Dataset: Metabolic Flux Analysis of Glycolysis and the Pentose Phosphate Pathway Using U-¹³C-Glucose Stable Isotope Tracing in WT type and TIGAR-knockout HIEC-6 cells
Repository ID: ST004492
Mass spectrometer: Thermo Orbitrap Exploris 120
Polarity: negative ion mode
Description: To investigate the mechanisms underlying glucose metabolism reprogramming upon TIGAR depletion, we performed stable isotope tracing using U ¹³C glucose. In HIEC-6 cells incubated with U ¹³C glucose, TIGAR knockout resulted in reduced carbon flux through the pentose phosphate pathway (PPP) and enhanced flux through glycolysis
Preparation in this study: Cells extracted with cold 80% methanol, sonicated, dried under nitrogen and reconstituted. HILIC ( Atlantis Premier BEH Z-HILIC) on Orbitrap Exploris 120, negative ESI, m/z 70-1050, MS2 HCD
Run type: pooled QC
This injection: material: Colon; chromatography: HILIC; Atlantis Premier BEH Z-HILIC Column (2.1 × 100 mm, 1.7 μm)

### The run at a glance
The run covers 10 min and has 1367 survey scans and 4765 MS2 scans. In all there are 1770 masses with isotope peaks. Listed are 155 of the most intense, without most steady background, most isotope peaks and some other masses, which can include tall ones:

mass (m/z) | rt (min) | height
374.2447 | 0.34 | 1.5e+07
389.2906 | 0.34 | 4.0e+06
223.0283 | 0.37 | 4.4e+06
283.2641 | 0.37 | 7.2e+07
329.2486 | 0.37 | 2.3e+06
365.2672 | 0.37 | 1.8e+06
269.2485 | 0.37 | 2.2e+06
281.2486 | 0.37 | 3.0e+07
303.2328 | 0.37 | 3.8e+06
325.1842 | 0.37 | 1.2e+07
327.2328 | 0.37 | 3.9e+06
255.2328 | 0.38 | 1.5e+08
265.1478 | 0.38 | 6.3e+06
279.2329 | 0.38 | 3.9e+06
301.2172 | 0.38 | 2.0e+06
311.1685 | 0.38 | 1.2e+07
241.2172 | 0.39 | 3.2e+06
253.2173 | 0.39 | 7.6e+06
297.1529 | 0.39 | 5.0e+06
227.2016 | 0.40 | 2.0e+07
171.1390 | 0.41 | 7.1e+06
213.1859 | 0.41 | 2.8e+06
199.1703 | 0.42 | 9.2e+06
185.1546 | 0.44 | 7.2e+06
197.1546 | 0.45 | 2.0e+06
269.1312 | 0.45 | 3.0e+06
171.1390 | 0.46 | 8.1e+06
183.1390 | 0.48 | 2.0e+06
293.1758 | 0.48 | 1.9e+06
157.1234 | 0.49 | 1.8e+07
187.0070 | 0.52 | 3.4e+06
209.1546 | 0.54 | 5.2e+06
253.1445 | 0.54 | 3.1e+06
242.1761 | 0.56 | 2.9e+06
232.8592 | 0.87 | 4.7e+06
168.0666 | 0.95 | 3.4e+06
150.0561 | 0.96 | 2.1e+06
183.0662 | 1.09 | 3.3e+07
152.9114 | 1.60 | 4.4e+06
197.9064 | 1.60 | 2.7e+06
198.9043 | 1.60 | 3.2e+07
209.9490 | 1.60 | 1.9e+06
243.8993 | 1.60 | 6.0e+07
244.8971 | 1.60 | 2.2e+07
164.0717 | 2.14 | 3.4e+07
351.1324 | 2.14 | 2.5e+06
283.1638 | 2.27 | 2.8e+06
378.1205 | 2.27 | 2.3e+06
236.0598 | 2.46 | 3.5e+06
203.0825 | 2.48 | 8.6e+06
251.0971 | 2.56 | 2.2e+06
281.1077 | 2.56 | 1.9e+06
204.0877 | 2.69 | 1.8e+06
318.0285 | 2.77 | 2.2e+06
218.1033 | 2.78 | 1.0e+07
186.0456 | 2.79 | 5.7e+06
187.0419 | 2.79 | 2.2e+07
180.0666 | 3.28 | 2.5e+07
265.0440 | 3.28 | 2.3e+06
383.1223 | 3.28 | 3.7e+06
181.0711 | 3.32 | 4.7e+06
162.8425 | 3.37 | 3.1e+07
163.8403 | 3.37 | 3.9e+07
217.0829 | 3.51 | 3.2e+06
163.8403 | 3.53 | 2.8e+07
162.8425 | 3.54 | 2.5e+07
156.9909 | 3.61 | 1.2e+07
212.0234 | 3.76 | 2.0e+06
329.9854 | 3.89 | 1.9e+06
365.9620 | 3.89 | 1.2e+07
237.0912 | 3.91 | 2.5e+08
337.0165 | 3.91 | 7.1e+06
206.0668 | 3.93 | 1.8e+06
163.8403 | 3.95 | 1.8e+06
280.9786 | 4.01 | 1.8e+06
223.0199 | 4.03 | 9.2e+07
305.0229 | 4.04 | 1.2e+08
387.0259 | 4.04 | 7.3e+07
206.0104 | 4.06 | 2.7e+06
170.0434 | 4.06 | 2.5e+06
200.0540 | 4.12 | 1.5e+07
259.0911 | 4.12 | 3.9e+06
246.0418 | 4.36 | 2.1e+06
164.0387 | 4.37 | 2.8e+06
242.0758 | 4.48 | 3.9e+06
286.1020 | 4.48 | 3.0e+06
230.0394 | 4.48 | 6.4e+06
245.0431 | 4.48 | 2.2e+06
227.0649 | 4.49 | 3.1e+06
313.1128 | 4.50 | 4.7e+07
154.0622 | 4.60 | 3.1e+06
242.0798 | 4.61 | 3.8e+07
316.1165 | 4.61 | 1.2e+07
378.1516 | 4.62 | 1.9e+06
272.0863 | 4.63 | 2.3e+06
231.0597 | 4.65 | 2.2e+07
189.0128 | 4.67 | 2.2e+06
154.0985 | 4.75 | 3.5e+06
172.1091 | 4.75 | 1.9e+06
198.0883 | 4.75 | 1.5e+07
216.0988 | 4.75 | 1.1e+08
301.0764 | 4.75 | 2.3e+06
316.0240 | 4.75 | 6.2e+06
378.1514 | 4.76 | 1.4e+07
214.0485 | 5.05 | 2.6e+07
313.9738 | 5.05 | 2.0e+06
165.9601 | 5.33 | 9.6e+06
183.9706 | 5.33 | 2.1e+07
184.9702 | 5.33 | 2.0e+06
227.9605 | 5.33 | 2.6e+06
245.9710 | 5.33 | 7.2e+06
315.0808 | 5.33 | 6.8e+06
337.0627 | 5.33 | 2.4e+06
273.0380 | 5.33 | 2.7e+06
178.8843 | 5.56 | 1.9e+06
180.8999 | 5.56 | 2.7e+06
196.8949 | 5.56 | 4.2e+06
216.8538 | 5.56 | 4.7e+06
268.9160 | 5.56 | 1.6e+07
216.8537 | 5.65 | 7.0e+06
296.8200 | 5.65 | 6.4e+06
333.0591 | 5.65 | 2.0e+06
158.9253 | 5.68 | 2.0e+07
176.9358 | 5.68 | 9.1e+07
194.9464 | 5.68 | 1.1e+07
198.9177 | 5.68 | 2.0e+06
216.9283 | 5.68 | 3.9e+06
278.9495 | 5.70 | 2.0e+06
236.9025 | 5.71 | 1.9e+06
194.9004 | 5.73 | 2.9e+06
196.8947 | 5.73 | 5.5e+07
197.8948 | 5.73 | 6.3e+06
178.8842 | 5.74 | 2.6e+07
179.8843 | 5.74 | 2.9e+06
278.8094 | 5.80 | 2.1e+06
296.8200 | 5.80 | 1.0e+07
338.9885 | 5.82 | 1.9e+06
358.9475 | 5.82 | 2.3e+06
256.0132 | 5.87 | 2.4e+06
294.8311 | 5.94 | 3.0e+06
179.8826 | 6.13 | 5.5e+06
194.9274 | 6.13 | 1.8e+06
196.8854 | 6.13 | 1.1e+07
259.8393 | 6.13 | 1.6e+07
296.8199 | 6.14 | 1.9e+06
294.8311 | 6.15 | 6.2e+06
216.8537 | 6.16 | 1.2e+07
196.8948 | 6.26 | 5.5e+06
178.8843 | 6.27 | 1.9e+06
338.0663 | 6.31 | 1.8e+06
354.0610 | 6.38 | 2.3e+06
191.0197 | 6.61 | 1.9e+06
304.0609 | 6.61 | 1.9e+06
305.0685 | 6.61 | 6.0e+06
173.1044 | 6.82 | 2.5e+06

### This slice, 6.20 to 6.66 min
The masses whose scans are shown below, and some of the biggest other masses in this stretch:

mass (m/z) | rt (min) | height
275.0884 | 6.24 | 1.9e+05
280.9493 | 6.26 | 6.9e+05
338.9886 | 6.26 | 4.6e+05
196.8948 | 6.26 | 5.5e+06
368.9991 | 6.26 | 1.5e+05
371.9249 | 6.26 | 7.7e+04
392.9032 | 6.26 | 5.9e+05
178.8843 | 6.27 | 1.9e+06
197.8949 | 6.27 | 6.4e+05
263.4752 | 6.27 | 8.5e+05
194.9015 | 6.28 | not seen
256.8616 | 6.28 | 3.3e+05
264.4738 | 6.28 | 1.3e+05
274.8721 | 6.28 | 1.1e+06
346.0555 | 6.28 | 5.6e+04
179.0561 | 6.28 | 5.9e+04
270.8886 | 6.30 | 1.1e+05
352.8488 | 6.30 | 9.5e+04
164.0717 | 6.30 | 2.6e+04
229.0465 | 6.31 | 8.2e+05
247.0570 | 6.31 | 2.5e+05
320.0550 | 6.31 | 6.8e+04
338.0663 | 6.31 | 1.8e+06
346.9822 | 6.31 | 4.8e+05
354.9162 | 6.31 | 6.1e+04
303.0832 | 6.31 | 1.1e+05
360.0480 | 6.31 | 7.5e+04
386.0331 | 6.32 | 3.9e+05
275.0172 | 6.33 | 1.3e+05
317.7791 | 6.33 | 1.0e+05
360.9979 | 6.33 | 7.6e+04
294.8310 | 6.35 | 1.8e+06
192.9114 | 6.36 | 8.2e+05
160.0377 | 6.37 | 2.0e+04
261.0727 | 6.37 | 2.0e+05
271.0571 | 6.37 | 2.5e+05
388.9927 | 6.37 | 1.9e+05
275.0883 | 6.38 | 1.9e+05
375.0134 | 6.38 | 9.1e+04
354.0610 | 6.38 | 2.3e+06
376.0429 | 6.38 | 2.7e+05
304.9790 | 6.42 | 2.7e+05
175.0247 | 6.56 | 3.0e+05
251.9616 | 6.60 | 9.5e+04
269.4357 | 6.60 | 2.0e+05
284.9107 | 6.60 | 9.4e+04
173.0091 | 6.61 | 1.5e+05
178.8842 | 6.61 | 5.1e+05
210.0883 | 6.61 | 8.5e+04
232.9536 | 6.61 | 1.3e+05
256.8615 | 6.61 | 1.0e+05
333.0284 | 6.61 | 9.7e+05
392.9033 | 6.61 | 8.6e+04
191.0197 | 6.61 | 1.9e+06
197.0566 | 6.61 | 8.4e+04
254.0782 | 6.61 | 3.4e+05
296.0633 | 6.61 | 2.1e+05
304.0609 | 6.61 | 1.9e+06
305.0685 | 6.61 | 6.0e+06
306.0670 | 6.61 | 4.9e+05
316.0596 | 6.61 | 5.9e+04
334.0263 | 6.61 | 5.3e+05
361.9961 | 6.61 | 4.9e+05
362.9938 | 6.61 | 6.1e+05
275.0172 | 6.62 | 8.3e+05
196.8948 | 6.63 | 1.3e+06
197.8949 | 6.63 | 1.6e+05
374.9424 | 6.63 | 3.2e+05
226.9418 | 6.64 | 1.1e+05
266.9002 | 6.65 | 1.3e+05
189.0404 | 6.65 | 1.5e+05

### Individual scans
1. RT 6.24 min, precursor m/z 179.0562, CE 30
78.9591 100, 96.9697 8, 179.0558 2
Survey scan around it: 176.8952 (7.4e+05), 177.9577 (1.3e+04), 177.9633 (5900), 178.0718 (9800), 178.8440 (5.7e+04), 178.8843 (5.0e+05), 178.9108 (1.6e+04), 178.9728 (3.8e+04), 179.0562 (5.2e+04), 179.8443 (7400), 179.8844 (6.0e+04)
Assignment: Tentative composition C6H11O6-. Much of the strong signal is not assigned to this ion. The spectrum may be mixed.

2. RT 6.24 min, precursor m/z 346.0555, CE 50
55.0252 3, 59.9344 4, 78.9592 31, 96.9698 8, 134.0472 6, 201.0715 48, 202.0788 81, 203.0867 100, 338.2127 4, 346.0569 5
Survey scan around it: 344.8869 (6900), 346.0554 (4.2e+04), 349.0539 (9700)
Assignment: Tentative composition C10H13N5O7P-. Much of the strong signal is not assigned to this ion.

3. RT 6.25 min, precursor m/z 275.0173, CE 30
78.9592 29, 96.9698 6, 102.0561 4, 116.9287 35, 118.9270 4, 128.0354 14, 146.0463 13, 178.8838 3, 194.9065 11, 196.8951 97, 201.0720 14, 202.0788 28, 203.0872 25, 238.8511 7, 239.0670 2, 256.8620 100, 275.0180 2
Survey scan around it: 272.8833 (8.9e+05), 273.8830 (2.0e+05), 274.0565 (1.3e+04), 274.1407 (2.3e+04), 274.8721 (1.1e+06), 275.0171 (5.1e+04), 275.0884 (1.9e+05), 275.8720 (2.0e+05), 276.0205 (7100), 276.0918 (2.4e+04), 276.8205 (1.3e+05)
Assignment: C6H12O10P-; most likely C6H13O10P as [M-H]-. No structure assigned. Much of the strong signal is not assigned to this ion. The spectrum may be mixed.

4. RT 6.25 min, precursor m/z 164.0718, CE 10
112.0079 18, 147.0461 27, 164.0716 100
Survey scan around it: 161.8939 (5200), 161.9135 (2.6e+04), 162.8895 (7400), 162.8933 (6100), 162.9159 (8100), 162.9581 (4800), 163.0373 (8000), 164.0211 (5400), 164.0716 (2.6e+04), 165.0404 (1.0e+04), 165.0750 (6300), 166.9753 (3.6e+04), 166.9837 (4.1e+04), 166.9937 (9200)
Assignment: C9H10NO2-; most likely C9H11NO2 as [M-H]-. No structure assigned. A better scan would help confirm this.
Peak assignments:
  147.0461: C9H7O2- (NH3 lost)
  164.0716: C9H10NO2- precursor
Possible structures for C9H11NO2 [M-H]- (probability):
  4-(2-aminocyclopropyl)benzene-1,3-diol, NC1CC1c1ccc(O)cc1O 0.06
  Phenylalanine, NC(Cc1ccccc1)C(=O)O 0.04
  not listed 0.90

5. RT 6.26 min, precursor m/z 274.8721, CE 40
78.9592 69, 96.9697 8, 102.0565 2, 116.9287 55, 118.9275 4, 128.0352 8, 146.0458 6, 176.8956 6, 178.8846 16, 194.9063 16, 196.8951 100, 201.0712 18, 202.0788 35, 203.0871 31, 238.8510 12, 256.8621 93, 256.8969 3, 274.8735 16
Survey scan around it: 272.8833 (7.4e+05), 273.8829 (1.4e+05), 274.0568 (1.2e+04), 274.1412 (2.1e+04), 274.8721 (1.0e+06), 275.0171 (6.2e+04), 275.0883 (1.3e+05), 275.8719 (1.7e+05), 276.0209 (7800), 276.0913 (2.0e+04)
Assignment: Reads as inorganic or metal-containing ion.

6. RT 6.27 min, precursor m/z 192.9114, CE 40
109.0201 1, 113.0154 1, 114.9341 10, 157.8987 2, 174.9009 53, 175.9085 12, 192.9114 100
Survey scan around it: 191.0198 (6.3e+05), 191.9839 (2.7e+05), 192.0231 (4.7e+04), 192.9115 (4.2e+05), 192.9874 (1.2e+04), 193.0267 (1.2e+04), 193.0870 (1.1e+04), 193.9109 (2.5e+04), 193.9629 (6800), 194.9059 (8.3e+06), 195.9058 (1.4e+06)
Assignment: Reads as inorganic or metal-containing ion.

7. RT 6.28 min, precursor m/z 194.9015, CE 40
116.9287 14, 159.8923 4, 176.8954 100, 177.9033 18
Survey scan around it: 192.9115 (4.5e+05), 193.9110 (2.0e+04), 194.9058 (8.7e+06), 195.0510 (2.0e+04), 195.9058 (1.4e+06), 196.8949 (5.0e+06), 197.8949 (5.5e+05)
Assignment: Reads as inorganic or metal-containing ion.

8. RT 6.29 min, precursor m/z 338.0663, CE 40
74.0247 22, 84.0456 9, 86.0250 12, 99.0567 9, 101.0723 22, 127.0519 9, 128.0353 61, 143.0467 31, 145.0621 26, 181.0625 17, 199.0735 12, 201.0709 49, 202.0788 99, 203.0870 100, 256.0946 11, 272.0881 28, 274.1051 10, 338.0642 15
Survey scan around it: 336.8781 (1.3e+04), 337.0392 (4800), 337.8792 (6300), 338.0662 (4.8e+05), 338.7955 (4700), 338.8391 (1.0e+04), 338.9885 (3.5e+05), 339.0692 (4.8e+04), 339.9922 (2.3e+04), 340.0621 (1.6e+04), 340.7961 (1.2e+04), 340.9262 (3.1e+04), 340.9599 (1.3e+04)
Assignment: Tentatively NC(CCC(=O)NC(CS(=O)O)C(=O)NCC(=O)O)C(=O)O or a related isomer (C10H17N3O8S, [M-H]-).
Peak assignments:
  74.0247: C2H4NO2-
  84.0456: C4H6NO-
  86.0250: C3H4NO2-
  99.0567: C4H7N2O-
  101.0723: C4H9N2O-
  127.0519: C5H7N2O2-
  128.0353: C5H6NO3-
  143.0467: C5H7N2O3- (C5H9NO5S lost)
  145.0621: C5H9N2O3- (C5H7NO5S lost)
  181.0625: C8H9N2O3- (C2H7NO5S lost)
  199.0735: C8H11N2O4- (C2H5NO4S lost)
  256.0946: C10H14N3O5- (H2O3S lost)
  272.0881: C10H14N3O6- (H2O2S lost)
  274.1051: C10H16N3O6- (O2S lost)
  338.0642: C10H16N3O8S- precursor

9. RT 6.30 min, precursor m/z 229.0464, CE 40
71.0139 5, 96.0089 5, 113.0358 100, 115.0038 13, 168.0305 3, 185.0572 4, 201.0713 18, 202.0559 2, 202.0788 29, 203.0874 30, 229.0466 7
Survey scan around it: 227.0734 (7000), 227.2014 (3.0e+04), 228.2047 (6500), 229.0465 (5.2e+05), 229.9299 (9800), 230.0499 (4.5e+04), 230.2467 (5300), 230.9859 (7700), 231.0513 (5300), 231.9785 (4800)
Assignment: C8H9N2O6-; most likely C8H10N2O6 as [M-H]-. No structure assigned. Likely class: Carboxylic acids and derivatives.
Peak assignments:
  71.0139: C3H3O2- (C5H6N2O4 lost)
  96.0089: C4H2NO2- (C4H7NO4 lost)
  113.0358: C4H5N2O2- (C4H4O4 lost)
  115.0038: C4H3O4- (C4H6N2O2 lost)
  185.0572: C7H9N2O4- (CO2 lost)
  229.0466: C8H9N2O6- precursor
Possible structures for C8H10N2O6 [M-H]- (probability):
  2-(3-amino-2,5-dioxopyrrolidin-1-yl)butanedioic acid, NC1CC(=O)N(C(CC(=O)O)C(=O)O)C1=O 0.27
  NC(=O)C=CC(=O)NC(CC(=O)O)C(=O)O (in silico) 0.05
  not listed 0.68

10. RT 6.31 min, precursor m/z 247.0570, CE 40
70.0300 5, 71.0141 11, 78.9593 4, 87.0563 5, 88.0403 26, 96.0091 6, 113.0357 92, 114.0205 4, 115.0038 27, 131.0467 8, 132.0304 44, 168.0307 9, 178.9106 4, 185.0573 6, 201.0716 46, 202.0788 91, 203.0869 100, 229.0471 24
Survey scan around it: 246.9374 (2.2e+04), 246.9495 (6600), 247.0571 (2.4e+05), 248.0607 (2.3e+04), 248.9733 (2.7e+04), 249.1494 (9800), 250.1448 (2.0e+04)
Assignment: The ion is C8H11N2O7-. This ion alone may not settle the call. Much of the strong signal is not assigned to this ion.

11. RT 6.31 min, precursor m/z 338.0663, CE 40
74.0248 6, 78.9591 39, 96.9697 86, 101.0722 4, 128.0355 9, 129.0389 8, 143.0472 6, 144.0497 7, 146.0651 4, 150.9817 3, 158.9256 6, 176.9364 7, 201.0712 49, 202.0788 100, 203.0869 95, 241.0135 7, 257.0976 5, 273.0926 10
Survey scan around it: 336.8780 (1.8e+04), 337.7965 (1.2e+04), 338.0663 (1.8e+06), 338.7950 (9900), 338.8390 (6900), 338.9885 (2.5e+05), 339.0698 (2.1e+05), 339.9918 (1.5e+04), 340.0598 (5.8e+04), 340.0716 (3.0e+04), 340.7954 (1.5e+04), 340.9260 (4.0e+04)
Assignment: Tentatively NC(CCC(=O)NC(CS(=O)O)C(=O)NCC(=O)O)C(=O)O or a related isomer (C10H17N3O8S, [M-H]-). Likely class: Carboxylic acids and derivatives. A better scan would help confirm this.
Peak assignments:
  74.0248: C2H4NO2-
  128.0355: C5H6NO3-
  129.0389: C6H9OS-
  143.0472: C5H7N2O3- (C5H9NO5S lost)
  144.0497: C6H10NOS- (C4H6N2O7 lost)
  241.0135: C5H9N2O7S- (C5H7NO lost)

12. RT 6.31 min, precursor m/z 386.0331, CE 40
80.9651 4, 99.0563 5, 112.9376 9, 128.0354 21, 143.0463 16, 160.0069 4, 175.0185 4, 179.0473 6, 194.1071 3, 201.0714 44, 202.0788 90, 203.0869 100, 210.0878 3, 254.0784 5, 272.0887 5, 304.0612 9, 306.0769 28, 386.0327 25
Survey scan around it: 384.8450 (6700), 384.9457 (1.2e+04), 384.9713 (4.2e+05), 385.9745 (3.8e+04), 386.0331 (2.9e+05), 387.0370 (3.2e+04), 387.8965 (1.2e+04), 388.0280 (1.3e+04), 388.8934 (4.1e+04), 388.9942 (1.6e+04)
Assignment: Mass differences fit SO3 to 306.0769.

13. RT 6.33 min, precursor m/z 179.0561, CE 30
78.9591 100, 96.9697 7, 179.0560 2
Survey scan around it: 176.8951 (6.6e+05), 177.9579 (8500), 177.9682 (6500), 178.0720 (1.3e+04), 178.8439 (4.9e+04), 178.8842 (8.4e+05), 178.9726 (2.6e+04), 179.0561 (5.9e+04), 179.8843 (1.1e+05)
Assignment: Tentative composition C6H11O6-. Much of the strong signal is not assigned to this ion. The spectrum may be mixed.

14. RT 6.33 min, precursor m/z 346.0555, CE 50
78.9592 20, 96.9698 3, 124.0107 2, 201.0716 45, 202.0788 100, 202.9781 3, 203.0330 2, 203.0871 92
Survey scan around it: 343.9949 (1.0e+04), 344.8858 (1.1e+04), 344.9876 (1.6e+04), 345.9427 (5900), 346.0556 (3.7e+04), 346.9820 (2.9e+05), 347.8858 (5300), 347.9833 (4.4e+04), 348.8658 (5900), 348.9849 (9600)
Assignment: Tentative composition C10H13N5O7P-. Much of the strong signal is not assigned to this ion.

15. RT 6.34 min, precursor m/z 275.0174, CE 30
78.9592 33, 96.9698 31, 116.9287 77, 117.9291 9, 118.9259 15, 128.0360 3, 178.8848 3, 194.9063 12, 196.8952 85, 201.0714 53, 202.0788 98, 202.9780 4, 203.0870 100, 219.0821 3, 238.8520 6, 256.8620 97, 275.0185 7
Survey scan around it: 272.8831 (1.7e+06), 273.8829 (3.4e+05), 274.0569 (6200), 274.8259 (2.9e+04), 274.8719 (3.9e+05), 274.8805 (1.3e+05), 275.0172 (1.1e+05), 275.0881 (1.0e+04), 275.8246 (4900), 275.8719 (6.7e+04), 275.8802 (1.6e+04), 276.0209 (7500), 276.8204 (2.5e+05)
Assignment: C6H12O10P-; most likely C6H13O10P as [M-H]-. No structure assigned. Much of the strong signal is not assigned to this ion. The spectrum may be mixed.

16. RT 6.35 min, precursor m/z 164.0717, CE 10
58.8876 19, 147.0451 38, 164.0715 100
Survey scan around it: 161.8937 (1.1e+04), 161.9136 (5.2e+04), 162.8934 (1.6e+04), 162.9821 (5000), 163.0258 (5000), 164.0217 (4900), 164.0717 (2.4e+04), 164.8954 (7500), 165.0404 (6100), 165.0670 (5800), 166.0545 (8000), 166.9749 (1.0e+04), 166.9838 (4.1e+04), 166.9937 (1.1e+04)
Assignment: C9H10NO2-; most likely C9H11NO2 as [M-H]-. No structure assigned. A better scan would help confirm this.
Peak assignments:
  147.0451: C9H7O2- (NH3 lost)
  164.0715: C9H10NO2- precursor

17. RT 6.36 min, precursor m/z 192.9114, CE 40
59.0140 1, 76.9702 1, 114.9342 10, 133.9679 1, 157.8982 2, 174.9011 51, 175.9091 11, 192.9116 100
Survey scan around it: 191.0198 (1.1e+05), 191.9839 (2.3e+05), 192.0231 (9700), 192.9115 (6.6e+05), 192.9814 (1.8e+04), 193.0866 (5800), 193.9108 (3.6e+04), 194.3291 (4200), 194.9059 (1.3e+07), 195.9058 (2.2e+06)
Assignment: Reads as inorganic or metal-containing ion.

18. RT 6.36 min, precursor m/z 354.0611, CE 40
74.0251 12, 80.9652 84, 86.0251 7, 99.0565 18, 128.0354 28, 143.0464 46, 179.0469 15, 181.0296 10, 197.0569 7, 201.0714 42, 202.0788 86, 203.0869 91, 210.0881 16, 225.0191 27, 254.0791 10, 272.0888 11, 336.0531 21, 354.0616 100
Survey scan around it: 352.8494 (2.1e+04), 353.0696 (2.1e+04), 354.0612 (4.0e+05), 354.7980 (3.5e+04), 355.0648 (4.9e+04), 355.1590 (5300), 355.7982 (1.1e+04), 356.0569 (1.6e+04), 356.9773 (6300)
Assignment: Tentatively Glutathionesulfonic acid, NC(CCC(=O)NC(CS(=O)(=O)O)C(=O)NCC(=O)O)C(=O)O or a related isomer (C10H17N3O9S, [M-H]-).
Peak assignments:
  74.0251: C2H4NO2-
  80.9652: HO3S-
  86.0251: C3H4NO2-
  99.0565: C4H7N2O-
  128.0354: C5H6NO3-
  143.0464: C5H7N2O3-
  179.0469: C8H7N2O3-
  181.0296: C4H9N2O4S- (C6H7NO5 lost)
  197.0569: C8H9N2O4- (C2H7NO5S lost)
  210.0881: C9H12N3O3- (CH4O6S lost)
  225.0191: C5H9N2O6S- (C5H7NO3 lost)
  254.0791: C10H12N3O5-
  272.0888: C10H14N3O6- (H2O3S lost)
  354.0616: C10H16N3O9S- precursor

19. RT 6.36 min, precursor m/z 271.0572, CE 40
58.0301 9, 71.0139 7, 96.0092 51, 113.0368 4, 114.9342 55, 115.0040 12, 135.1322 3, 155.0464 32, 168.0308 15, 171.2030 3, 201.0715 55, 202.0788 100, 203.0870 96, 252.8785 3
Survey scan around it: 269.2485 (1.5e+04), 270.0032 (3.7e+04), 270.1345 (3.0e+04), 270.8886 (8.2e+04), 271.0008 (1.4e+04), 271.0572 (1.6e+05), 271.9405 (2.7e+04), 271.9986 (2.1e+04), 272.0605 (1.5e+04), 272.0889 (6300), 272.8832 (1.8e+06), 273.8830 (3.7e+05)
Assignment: Unknown.

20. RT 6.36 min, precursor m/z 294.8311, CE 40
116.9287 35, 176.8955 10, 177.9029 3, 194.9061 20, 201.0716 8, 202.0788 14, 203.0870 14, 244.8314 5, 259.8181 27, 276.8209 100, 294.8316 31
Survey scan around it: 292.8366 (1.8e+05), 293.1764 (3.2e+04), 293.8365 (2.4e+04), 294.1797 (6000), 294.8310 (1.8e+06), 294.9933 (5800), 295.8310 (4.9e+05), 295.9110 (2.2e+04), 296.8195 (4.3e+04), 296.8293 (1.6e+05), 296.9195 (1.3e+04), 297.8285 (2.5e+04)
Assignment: Reads as inorganic or metal-containing ion.

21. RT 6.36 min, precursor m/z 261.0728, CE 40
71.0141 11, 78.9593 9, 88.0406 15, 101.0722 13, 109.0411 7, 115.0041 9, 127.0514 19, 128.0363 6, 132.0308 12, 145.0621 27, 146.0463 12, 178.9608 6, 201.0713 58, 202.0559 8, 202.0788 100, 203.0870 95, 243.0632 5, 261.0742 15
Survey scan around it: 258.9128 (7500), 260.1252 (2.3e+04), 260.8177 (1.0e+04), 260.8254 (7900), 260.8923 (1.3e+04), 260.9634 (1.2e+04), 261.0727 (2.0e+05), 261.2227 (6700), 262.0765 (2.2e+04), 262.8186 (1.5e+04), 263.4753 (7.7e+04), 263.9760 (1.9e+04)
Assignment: Tentative composition C9H13N2O7-. Much of the strong signal is not assigned to this ion.

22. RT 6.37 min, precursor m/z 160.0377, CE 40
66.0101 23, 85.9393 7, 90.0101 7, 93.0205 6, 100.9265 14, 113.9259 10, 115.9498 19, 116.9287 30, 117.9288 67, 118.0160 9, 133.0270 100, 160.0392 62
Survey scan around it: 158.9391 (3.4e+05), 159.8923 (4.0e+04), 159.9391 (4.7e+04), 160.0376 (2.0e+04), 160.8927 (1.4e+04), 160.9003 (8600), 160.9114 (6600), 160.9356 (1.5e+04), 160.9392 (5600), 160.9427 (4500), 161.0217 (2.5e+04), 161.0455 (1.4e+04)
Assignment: Tentative composition C5H2N7-. The spectrum may be mixed.

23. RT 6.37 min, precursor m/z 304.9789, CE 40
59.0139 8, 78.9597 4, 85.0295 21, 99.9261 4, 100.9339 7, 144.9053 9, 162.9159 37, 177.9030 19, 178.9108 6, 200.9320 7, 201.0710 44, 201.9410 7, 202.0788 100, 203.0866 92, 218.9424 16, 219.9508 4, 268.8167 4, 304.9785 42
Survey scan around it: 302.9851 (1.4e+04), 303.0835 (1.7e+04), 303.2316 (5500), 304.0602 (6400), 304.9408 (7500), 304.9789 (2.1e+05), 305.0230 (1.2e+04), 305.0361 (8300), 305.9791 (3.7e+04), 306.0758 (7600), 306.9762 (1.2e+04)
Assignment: No confident match or formula.

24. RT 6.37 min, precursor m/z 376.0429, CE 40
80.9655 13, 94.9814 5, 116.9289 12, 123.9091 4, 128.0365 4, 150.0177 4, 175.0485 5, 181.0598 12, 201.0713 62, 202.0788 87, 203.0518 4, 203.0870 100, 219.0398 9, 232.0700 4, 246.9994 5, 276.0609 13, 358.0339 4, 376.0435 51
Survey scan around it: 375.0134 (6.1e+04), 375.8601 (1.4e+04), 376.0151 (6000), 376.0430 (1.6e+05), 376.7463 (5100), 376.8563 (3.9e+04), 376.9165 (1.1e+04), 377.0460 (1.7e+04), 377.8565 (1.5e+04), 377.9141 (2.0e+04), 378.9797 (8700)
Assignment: Elutes with scan 18, and together they fit one molecule, C10H17N3O9S, as [M-H]- there and [M+Na-2H]- here. Tentatively Glutathionesulfonic acid, NC(CCC(=O)NC(CS(=O)(=O)O)C(=O)NCC(=O)O)C(=O)O or a related isomer (C10H17N3O9S, [M+Na-2H]-). This ion alone may not settle the call.
Peak assignments:
  80.9655: HO3S-
  94.9814: CH3O3S-
  150.0177: C5H5NNaO3-
  175.0485: C7H8N2NaO2-
  181.0598: C6H10N2NaO3- (C4H5NO6S lost)
  219.0398: C8H8N2NaO4- (C2H7NO5S lost)
  232.0700: C9H11N3NaO3- (CH4O6S lost)
  358.0339: C10H13N3NaO8S- (H2O lost)
  376.0435: C10H15N3NaO9S- precursor

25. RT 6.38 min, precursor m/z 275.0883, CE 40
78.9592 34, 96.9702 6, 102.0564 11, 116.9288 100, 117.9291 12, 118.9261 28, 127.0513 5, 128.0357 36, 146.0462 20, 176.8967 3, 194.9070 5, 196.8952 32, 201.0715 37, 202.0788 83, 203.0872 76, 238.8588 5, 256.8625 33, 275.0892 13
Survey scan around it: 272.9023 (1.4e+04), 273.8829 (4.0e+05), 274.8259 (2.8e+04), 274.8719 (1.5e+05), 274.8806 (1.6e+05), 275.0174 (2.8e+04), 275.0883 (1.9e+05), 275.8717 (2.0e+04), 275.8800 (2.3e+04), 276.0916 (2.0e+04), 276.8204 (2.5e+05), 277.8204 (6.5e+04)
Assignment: Tentative composition C10H15N2O7-. The spectrum may be mixed.

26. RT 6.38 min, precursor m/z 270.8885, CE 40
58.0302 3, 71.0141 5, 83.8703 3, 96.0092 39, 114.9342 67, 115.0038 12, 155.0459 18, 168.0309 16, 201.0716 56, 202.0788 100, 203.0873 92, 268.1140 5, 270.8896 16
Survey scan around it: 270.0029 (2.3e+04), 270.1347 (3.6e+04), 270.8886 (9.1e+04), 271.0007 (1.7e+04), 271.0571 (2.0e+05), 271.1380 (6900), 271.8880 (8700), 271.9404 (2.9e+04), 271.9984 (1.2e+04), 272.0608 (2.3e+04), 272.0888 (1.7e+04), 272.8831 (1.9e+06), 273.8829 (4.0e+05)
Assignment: Not annotated. The spectrum may be mixed.

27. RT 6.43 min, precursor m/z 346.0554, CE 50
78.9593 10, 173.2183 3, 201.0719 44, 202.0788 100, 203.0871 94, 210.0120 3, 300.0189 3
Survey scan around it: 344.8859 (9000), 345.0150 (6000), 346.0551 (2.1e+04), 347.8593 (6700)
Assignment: Tentative composition C10H13N5O7P-. Much of the strong signal is not assigned to this ion.

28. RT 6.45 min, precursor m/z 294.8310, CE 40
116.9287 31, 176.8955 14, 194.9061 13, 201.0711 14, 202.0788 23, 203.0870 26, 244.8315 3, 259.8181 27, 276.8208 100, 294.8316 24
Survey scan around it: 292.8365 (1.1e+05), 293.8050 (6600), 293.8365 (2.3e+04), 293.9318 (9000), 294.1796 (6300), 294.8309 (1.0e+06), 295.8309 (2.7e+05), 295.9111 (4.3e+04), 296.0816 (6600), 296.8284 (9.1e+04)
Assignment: Reads as inorganic or metal-containing ion. A better scan would help confirm this.

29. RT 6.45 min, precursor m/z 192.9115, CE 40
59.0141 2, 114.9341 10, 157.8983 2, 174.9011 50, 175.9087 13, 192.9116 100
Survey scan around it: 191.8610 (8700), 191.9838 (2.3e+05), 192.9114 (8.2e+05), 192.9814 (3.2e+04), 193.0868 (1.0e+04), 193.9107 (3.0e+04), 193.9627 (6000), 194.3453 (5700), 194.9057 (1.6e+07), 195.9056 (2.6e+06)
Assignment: Reads as inorganic or metal-containing ion.

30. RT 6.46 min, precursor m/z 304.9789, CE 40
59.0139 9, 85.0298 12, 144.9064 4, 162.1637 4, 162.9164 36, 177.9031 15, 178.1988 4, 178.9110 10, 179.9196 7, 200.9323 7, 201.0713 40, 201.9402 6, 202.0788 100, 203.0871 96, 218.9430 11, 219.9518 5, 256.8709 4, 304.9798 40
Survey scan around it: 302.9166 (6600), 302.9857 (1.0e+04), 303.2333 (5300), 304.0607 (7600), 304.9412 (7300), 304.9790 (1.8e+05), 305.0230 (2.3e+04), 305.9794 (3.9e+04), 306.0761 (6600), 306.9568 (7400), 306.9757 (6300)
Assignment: No confident match or formula.

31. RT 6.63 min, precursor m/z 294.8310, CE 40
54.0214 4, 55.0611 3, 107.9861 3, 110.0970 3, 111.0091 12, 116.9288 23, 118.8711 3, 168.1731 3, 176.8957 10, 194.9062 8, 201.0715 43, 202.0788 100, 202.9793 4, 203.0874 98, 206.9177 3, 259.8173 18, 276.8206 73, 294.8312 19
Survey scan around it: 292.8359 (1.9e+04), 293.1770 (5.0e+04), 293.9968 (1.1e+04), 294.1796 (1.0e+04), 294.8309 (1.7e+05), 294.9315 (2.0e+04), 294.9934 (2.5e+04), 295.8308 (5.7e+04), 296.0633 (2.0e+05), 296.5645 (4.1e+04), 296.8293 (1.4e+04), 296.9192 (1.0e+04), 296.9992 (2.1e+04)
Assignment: Mass differences fit H2O to 276.8206.

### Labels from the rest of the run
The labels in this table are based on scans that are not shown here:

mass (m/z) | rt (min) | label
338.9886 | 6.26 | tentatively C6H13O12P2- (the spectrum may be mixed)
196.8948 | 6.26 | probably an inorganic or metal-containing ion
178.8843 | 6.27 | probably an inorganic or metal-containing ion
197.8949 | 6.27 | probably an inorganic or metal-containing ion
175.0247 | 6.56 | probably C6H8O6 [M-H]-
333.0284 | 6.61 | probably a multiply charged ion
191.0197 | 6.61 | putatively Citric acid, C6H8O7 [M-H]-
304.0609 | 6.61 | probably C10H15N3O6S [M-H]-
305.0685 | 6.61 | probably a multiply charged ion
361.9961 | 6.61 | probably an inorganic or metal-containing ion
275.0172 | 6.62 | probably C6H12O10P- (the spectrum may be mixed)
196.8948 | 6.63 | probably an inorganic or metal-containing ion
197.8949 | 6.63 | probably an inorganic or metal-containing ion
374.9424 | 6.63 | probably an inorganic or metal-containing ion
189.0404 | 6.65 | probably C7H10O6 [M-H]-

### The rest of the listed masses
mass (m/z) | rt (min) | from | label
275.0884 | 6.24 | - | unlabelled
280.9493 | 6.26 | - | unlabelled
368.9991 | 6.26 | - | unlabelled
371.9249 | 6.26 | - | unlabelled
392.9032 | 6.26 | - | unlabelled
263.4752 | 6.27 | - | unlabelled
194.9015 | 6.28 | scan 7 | probably an inorganic or metal-containing ion (not in the survey scan, so doubtful)
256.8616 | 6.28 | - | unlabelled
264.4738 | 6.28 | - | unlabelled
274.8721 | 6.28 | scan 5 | probably an inorganic or metal-containing ion
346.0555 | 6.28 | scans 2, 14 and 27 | tentatively C10H13N5O7P- (the spectrum may be mixed)
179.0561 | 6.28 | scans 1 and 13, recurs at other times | tentatively C6H11O6- (the spectrum may be mixed) (perhaps background, or a peak's tail)
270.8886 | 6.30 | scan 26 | unlabelled
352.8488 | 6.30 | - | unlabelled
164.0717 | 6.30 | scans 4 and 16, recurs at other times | probably C9H11NO2 [M-H]- (perhaps background, or a peak's tail)
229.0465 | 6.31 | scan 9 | probably C8H10N2O6 [M-H]-
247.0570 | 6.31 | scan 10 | probably C8H11N2O7- (the spectrum may be mixed)
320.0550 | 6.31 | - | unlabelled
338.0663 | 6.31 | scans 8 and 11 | tentatively NC(CCC(=O)NC(CS(=O)O)C(=O)NCC(=O)O)C(=O)O or an isomer, C10H17N3O8S [M-H]-
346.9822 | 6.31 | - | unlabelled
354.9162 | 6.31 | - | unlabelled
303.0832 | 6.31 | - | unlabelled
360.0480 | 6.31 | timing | probably [M+Na-2H]- of the molecule that gives 338.0663 (tentatively NC(CCC(=O)NC(CS(=O)O)C(=O)NCC(=O)O)C(=O)O or an isomer)
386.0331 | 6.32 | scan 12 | unlabelled
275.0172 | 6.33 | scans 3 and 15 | probably C6H13O10P [M-H]- (the spectrum may be mixed)
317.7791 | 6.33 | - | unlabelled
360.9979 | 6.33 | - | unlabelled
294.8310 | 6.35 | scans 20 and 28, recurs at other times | probably an inorganic or metal-containing ion (perhaps background, or a peak's tail)
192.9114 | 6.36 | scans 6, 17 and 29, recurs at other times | probably an inorganic or metal-containing ion (perhaps background, or a peak's tail)
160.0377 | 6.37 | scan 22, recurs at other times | tentatively C5H2N7- (the spectrum may be mixed) (perhaps background, or a peak's tail)
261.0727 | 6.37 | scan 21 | tentatively C9H13N2O7- (the spectrum may be mixed)
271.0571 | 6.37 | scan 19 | unlabelled
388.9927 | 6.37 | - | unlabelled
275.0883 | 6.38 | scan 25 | tentatively C10H15N2O7- (the spectrum may be mixed)
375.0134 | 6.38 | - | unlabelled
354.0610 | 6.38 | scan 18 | tentatively Glutathionesulfonic acid or an isomer, C10H17N3O9S [M-H]-
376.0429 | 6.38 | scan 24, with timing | probably [M+Na-2H]- of the molecule that gives 354.0610 (tentatively Glutathionesulfonic acid or an isomer)
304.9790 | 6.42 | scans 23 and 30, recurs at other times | unlabelled (perhaps background, or a peak's tail)
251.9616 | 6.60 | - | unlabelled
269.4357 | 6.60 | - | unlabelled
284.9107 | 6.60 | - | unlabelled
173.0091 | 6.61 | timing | probably [M-H-H2O]- of the molecule that gives 191.0197 (putatively Citric acid)
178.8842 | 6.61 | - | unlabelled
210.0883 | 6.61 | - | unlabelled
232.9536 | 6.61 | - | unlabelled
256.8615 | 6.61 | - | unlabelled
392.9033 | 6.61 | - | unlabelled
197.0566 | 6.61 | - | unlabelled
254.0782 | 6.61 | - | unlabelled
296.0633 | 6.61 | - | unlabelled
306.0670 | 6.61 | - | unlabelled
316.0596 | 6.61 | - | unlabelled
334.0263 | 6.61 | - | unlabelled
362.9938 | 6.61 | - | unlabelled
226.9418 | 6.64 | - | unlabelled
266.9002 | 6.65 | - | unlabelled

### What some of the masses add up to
- At 6.31 min, 2 masses probably come from one molecule, tentatively NC(CCC(=O)NC(CS(=O)O)C(=O)NCC(=O)O)C(=O)O or an isomer (C10H17N3O8S): 338.0663 [M-H]- and 360.0480 [M+Na-2H]-.
- At 6.38 min, 2 masses probably come from one molecule, tentatively Glutathionesulfonic acid or an isomer (C10H17N3O9S): 354.0610 [M-H]- and 376.0429 [M+Na-2H]-.
- At 6.61 min, 2 masses probably come from one molecule, putatively Citric acid (C6H8O7): 191.0197 [M-H]- and 173.0091 [M-H-H2O]-.